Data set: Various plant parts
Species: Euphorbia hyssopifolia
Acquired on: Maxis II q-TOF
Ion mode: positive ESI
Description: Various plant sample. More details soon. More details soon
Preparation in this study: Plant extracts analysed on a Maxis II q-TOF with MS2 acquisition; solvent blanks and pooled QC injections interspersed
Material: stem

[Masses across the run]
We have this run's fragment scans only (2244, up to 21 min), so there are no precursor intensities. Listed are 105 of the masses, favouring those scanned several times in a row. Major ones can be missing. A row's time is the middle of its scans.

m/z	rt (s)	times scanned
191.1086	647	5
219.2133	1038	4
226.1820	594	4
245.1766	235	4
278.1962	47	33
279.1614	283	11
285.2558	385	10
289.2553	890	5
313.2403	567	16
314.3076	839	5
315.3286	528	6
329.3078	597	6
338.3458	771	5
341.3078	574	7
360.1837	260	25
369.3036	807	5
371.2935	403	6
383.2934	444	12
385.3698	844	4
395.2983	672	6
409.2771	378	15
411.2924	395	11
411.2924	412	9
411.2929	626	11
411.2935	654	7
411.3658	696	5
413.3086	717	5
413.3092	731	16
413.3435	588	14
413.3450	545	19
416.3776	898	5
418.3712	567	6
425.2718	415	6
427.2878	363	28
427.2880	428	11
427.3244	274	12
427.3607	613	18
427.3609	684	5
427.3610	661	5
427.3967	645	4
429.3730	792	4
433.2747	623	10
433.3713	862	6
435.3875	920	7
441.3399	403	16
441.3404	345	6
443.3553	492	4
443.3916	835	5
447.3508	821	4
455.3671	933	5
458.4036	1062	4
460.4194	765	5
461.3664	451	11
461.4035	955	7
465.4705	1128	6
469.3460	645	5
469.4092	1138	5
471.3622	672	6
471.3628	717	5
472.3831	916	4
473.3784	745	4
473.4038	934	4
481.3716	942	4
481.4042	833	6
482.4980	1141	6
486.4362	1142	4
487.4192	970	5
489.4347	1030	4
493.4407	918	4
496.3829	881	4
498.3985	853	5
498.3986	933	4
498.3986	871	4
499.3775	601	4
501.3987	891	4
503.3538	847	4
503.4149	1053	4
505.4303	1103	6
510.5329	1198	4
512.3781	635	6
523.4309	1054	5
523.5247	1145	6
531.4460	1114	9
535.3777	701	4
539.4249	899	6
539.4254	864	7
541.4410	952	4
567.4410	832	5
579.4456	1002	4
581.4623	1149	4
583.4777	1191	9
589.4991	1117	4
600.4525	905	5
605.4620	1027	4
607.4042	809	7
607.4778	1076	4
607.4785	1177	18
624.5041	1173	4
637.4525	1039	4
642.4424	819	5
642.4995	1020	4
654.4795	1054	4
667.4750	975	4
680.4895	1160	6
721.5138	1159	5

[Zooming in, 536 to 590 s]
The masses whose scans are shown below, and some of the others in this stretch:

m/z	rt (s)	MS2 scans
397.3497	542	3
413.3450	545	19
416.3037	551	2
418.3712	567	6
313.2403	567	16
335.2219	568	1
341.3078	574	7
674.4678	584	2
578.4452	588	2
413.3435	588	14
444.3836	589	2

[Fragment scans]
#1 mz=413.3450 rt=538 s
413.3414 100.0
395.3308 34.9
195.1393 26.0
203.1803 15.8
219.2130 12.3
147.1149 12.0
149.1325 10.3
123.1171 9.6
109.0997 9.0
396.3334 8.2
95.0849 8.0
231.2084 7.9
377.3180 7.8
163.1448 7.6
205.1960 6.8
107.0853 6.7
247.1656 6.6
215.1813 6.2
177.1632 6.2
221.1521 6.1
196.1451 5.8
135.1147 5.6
Precursor loses H2O to 395.3308. By mass alone: 123.1171 C9H15+, 107.0853 C8H11+, 95.0849 C7H11+.

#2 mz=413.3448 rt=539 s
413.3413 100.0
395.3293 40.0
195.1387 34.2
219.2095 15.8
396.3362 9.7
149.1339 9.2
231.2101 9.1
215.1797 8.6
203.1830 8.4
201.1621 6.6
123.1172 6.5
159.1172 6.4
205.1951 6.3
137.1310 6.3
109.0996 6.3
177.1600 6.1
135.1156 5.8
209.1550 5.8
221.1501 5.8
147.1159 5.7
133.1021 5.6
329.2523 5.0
By mass alone: 159.1172 C12H15+, 133.1021 C10H13+, 123.1172 C9H15+.

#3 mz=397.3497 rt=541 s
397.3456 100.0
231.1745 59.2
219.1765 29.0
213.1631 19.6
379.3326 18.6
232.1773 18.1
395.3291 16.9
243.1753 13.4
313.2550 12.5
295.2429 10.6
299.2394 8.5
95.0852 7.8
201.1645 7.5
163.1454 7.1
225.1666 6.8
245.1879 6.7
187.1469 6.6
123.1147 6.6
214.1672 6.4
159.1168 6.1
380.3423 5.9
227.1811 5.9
Ion formula C28H45O+; adduct and structure open.

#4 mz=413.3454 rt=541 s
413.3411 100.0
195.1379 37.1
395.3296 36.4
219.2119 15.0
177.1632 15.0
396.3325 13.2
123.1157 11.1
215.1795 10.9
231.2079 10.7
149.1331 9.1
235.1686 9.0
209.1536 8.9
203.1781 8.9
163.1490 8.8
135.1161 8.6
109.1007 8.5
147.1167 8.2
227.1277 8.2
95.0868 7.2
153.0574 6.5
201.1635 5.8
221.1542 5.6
C28H45O2+; most likely C28H44O2 as [M+H]+. No structure assigned. Estimated probability 0.82.
Assigned peaks:
- 109.1007 C8H13+
- 135.1161 C10H15+
- 163.1490 C12H19+
- 177.1632 C13H21+
- 195.1379 C12H19O2+
- 201.1635 C15H21+
- 209.1536 C13H21O2+
- 215.1795 C16H23+
- 219.2119 C16H27+
- 221.1542 C14H21O2+
- 235.1686 C15H23O2+
- 395.3296 C28H43O+
- 413.3411 precursor

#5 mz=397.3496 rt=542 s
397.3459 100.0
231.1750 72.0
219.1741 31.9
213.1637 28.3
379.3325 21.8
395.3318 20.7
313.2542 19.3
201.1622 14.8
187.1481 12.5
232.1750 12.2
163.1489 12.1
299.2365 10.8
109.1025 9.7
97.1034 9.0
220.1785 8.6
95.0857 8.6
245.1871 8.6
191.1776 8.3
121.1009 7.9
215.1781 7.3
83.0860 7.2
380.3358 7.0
Ion formula C28H45O+; adduct and structure open. Estimated probability 0.97. Class: Steroids and steroid derivatives.
Possible structures for C28H44O [M+H]+ (probability):
- 0.12 C=C(CCC(C)C1CCC2C3=C(CCC21C)C1(C)CCC(O)CC1=CC3)C(C)C
- 0.88 none of these
Assigned peaks:
- 83.0860 C6H11+
- 95.0857 C7H11+
- 163.1489 C12H19+
- 187.1481 C14H19+
- 213.1637 C16H21+
- 219.1741 C15H23O+
- 231.1750 C16H23O+
- 299.2365 C21H31O+
- 313.2542 C22H33O+
- 397.3459 precursor

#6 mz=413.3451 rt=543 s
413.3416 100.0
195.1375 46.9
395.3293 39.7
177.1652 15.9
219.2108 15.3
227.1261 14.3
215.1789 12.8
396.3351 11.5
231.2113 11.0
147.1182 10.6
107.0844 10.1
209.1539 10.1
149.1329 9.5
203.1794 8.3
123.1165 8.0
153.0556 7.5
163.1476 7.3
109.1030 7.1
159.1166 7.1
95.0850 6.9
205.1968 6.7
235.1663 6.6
C28H45O2+; most likely C28H44O2 as [M+H]+. No structure assigned. Estimated probability 0.82.
Assigned peaks:
- 95.0850 C7H11+
- 123.1165 C9H15+
- 159.1166 C12H15+
- 163.1476 C12H19+
- 195.1375 C12H19O2+
- 203.1794 C15H23+
- 209.1539 C13H21O2+
- 215.1789 C16H23+
- 219.2108 C16H27+
- 231.2113 C17H27+
- 413.3416 precursor

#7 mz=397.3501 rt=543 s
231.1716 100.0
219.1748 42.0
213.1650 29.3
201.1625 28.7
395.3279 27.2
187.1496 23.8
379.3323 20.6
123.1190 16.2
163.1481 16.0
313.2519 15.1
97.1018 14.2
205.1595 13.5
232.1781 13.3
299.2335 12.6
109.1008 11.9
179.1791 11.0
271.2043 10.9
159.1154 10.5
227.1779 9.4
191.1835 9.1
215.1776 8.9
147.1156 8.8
By mass alone: 163.1481 C12H19+, 109.1008 C8H13+, 97.1018 C7H13+.

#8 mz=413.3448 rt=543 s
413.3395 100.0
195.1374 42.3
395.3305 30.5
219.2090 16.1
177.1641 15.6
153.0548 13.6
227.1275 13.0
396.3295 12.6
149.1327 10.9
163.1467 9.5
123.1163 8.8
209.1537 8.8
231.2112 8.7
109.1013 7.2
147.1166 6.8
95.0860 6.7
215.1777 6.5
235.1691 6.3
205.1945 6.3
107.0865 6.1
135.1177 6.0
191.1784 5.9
C28H45O2+; most likely C28H44O2 as [M+H]+. No structure assigned. Estimated probability 0.82.
Assigned peaks:
- 95.0860 C7H11+
- 107.0865 C8H11+
- 109.1013 C8H13+
- 123.1163 C9H15+
- 135.1177 C10H15+
- 177.1641 C13H21+
- 195.1374 C12H19O2+
- 205.1945 C15H25+
- 209.1537 C13H21O2+
- 231.2112 C17H27+
- 235.1691 C15H23O2+
- 395.3305 C28H43O+
- 413.3395 precursor

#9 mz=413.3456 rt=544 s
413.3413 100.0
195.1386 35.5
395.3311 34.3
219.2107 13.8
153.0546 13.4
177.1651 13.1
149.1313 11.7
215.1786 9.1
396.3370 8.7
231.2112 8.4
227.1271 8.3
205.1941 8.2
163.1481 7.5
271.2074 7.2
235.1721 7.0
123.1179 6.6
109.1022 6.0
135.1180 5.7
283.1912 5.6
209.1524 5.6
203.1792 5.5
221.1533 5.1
Precursor loses H2O to 395.3311. Tentative formulas, best first: C28H45O2+, score 0.95. Under C28H45O2+: fragment formulas: 395.3311 C28H43O+, 231.2112 C17H27+, 221.1533 C14H21O2+, 219.2107 C16H27+, 215.1786 C16H23+, 203.1792 C15H23+, 195.1386 C12H19O2+, 163.1481 C12H19+, 135.1180 C10H15+, 123.1179 C9H15+, 109.1022 C8H13+.

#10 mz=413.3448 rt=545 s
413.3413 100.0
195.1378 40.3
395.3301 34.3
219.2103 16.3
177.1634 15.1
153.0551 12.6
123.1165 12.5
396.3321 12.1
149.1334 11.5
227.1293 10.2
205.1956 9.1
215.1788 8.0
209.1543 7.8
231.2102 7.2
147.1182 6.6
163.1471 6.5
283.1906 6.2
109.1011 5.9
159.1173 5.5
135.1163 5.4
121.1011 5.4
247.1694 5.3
C28H45O2+; most likely C28H44O2 as [M+H]+. No structure assigned. Estimated probability 0.82.
Assigned peaks:
- 109.1011 C8H13+
- 123.1165 C9H15+
- 135.1163 C10H15+
- 159.1173 C12H15+
- 177.1634 C13H21+
- 195.1378 C12H19O2+
- 205.1956 C15H25+
- 209.1543 C13H21O2+
- 215.1788 C16H23+
- 219.2103 C16H27+
- 231.2102 C17H27+
- 247.1694 C16H23O2+
- 395.3301 C28H43O+
- 413.3413 precursor

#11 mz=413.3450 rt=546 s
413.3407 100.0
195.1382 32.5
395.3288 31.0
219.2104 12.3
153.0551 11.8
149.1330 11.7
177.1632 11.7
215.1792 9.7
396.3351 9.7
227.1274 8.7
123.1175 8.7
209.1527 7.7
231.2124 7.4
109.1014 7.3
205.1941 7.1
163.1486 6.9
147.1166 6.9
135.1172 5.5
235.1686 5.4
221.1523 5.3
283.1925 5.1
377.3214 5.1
C28H45O2+; most likely C28H44O2 as [M+H]+. No structure assigned. Estimated probability 0.82.
Assigned peaks:
- 109.1014 C8H13+
- 123.1175 C9H15+
- 135.1172 C10H15+
- 163.1486 C12H19+
- 177.1632 C13H21+
- 195.1382 C12H19O2+
- 215.1792 C16H23+
- 219.2104 C16H27+
- 235.1686 C15H23O2+
- 377.3214 C28H41+
- 413.3407 precursor

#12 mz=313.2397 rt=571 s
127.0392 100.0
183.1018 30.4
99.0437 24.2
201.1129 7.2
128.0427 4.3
C18H33O4+; most likely C18H32O4 as [M+H]+. No structure assigned. Estimated probability 0.93. Class: Fatty Acyls.
Assigned peaks:
- 99.0437 C5H7O2+
- 127.0392 C6H7O3+
- 183.1018 C10H15O3+
- 201.1129 C10H17O4+

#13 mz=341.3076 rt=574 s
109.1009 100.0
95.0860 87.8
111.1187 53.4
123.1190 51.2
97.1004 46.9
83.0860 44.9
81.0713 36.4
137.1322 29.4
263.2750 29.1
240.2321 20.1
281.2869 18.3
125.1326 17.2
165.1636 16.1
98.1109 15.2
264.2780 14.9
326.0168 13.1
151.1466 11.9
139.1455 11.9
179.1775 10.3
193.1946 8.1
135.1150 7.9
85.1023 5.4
Ion formula C21H41O3+; adduct and structure open. This scan alone may not settle the call. Estimated probability 0.97.
Assigned peaks:
- 83.0860 C6H11+
- 95.0860 C7H11+
- 97.1004 C7H13+
- 109.1009 C8H13+
- 125.1326 C9H17+
- 137.1322 C10H17+
- 165.1636 C12H21+
- 193.1946 C14H25+

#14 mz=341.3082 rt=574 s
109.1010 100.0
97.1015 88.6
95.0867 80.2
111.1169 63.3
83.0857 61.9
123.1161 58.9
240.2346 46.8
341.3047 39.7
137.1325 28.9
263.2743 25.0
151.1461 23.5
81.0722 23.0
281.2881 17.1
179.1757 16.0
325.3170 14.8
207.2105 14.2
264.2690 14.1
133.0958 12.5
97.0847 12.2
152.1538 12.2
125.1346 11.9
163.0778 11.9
Ion formula C21H41O3+; adduct and structure open. This scan alone may not settle the call. Estimated probability 0.97.
Assigned peaks:
- 83.0857 C6H11+
- 97.1015 C7H13+
- 109.1010 C8H13+
- 111.1169 C8H15+
- 123.1161 C9H15+
- 137.1325 C10H17+
- 207.2105 C15H27+
- 263.2743 C19H35+
- 341.3047 precursor

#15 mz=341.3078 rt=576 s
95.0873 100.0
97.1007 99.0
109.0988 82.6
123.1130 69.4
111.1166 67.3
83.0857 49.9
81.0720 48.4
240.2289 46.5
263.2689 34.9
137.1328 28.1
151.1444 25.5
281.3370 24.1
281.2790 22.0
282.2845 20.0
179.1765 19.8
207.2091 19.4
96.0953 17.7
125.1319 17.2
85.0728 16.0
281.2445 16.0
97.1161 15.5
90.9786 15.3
Ion formula C21H41O3+; adduct and structure open. This scan alone may not settle the call. Some main peaks are unassigned, so the spectrum may be mixed.

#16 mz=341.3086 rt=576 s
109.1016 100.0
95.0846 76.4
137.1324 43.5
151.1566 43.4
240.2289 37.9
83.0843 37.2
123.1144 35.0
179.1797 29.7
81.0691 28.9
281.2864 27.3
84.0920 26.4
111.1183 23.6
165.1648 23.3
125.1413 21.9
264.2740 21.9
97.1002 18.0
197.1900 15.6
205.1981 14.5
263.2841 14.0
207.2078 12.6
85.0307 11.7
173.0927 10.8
Ion formula C21H41O3+; adduct and structure open.

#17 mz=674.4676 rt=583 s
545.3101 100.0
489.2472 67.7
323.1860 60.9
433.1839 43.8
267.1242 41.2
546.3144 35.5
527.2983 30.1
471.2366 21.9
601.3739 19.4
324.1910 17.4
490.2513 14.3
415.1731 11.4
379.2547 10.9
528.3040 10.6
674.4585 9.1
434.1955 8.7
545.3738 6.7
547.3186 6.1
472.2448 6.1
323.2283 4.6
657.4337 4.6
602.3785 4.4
[M+NH4]+ of C39H60O8; a weak lead is CC(C)(C)c1cc(CCC(=O)OCC(CO)(CO)COC(=O)CCc2cc(C(C)(C)C)c(O)c(C(C)(C)C)c2)cc(C(C)(C)C)c1O or something close to it. Estimated probability 0.52. Class: Benzene and substituted derivatives.
Possible structures for C39H60O8 [M+NH4]+ (probability):
- 0.43 CC(C)(C)c1cc(CCC(=O)OCC(CO)(CO)COC(=O)CCc2cc(C(C)(C)C)c(O)c(C(C)(C)C)c2)cc(C(C)(C)C)c1O
- 0.57 none of these
Assigned peaks:
- 267.1242 C14H19O5+
- 323.1860 C18H27O5+
- 489.2472 C27H37O8+
- 545.3101 C31H45O8+
- 601.3739 C35H53O8+
- 657.4337 C39H61O8+
- 674.4585 precursor

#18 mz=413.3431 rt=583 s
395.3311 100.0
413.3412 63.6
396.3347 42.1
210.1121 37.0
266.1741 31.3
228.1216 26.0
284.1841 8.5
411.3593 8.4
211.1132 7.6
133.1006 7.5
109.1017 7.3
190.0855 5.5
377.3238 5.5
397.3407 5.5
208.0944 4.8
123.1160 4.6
By mass alone: 133.1006 C10H13+, 109.1017 C8H13+.

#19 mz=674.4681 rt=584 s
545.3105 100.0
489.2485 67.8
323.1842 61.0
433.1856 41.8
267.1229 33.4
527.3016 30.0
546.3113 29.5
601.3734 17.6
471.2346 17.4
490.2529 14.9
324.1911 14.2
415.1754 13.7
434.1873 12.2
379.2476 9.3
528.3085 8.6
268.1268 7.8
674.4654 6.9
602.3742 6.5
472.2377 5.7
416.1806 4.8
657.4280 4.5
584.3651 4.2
[M+NH4]+ of C39H60O8; a weak lead is CC(C)(C)c1cc(CCC(=O)OCC(CO)(CO)COC(=O)CCc2cc(C(C)(C)C)c(O)c(C(C)(C)C)c2)cc(C(C)(C)C)c1O or something close to it. Estimated probability 0.52. Class: Benzene and substituted derivatives.
Possible structures for C39H60O8 [M+NH4]+ (probability):
- 0.43 CC(C)(C)c1cc(CCC(=O)OCC(CO)(CO)COC(=O)CCc2cc(C(C)(C)C)c(O)c(C(C)(C)C)c2)cc(C(C)(C)C)c1O
- 0.57 none of these
Assigned peaks:
- 267.1229 C14H19O5+
- 323.1842 C18H27O5+
- 379.2476 C22H35O5+
- 433.1856 C23H29O8+
- 489.2485 C27H37O8+
- 545.3105 C31H45O8+
- 601.3734 C35H53O8+
- 674.4654 precursor

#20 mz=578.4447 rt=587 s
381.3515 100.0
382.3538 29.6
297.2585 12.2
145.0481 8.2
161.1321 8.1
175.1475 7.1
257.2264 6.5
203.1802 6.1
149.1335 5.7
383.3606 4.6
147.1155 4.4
C34H60NO6+; most likely C34H56O6 as [M+NH4]+. No structure assigned. Estimated probability 0.99. Class: Steroids and steroid derivatives.
Assigned peaks:
- 161.1321 C12H17+
- 175.1475 C13H19+
- 203.1802 C15H23+
- 257.2264 C19H29+
- 297.2585 C22H33+
- 381.3515 C28H45+

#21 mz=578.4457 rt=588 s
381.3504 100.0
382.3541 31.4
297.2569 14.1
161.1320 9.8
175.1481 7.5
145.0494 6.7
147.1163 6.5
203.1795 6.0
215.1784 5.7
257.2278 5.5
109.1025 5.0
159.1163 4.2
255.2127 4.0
C34H60NO6+; most likely C34H56O6 as [M+NH4]+. No structure assigned. Estimated probability 0.99. Class: Steroids and steroid derivatives.
Assigned peaks:
- 145.0494 C6H9O4+
- 159.1163 C12H15+
- 161.1320 C12H17+
- 175.1481 C13H19+
- 203.1795 C15H23+
- 257.2278 C19H29+
- 297.2569 C22H33+
- 381.3504 C28H45+

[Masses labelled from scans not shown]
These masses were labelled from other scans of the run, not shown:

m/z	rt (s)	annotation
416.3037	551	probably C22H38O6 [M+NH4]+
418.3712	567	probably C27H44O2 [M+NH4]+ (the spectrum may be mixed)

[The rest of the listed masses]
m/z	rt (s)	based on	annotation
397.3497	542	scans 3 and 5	probably C28H45O+
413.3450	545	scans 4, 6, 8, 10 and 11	probably C28H44O2 [M+H]+
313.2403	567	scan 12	probably C18H32O4 [M+H]+
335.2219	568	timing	probably [M+Na]+ of the molecule that gives 313.2403 (C18H32O4)
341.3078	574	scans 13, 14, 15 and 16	probably C21H41O3+
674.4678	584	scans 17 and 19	tentatively CC(C)(C)c1cc(CCC(=O)OCC(CO)(CO)COC(=O)CCc2cc(C(C)(C)C)c(O)c(C(C)(C)C)c2)cc(C(C)(C)C)c1O or an isomer, C39H60O8 [M+NH4]+, usually a lab contaminant
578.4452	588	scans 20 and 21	probably C34H56O6 [M+NH4]+
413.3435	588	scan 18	no label
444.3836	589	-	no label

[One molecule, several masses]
- At 567 s, 2 masses probably come from one molecule, C18H32O4: 313.2403 [M+H]+ and 335.2219 [M+Na]+.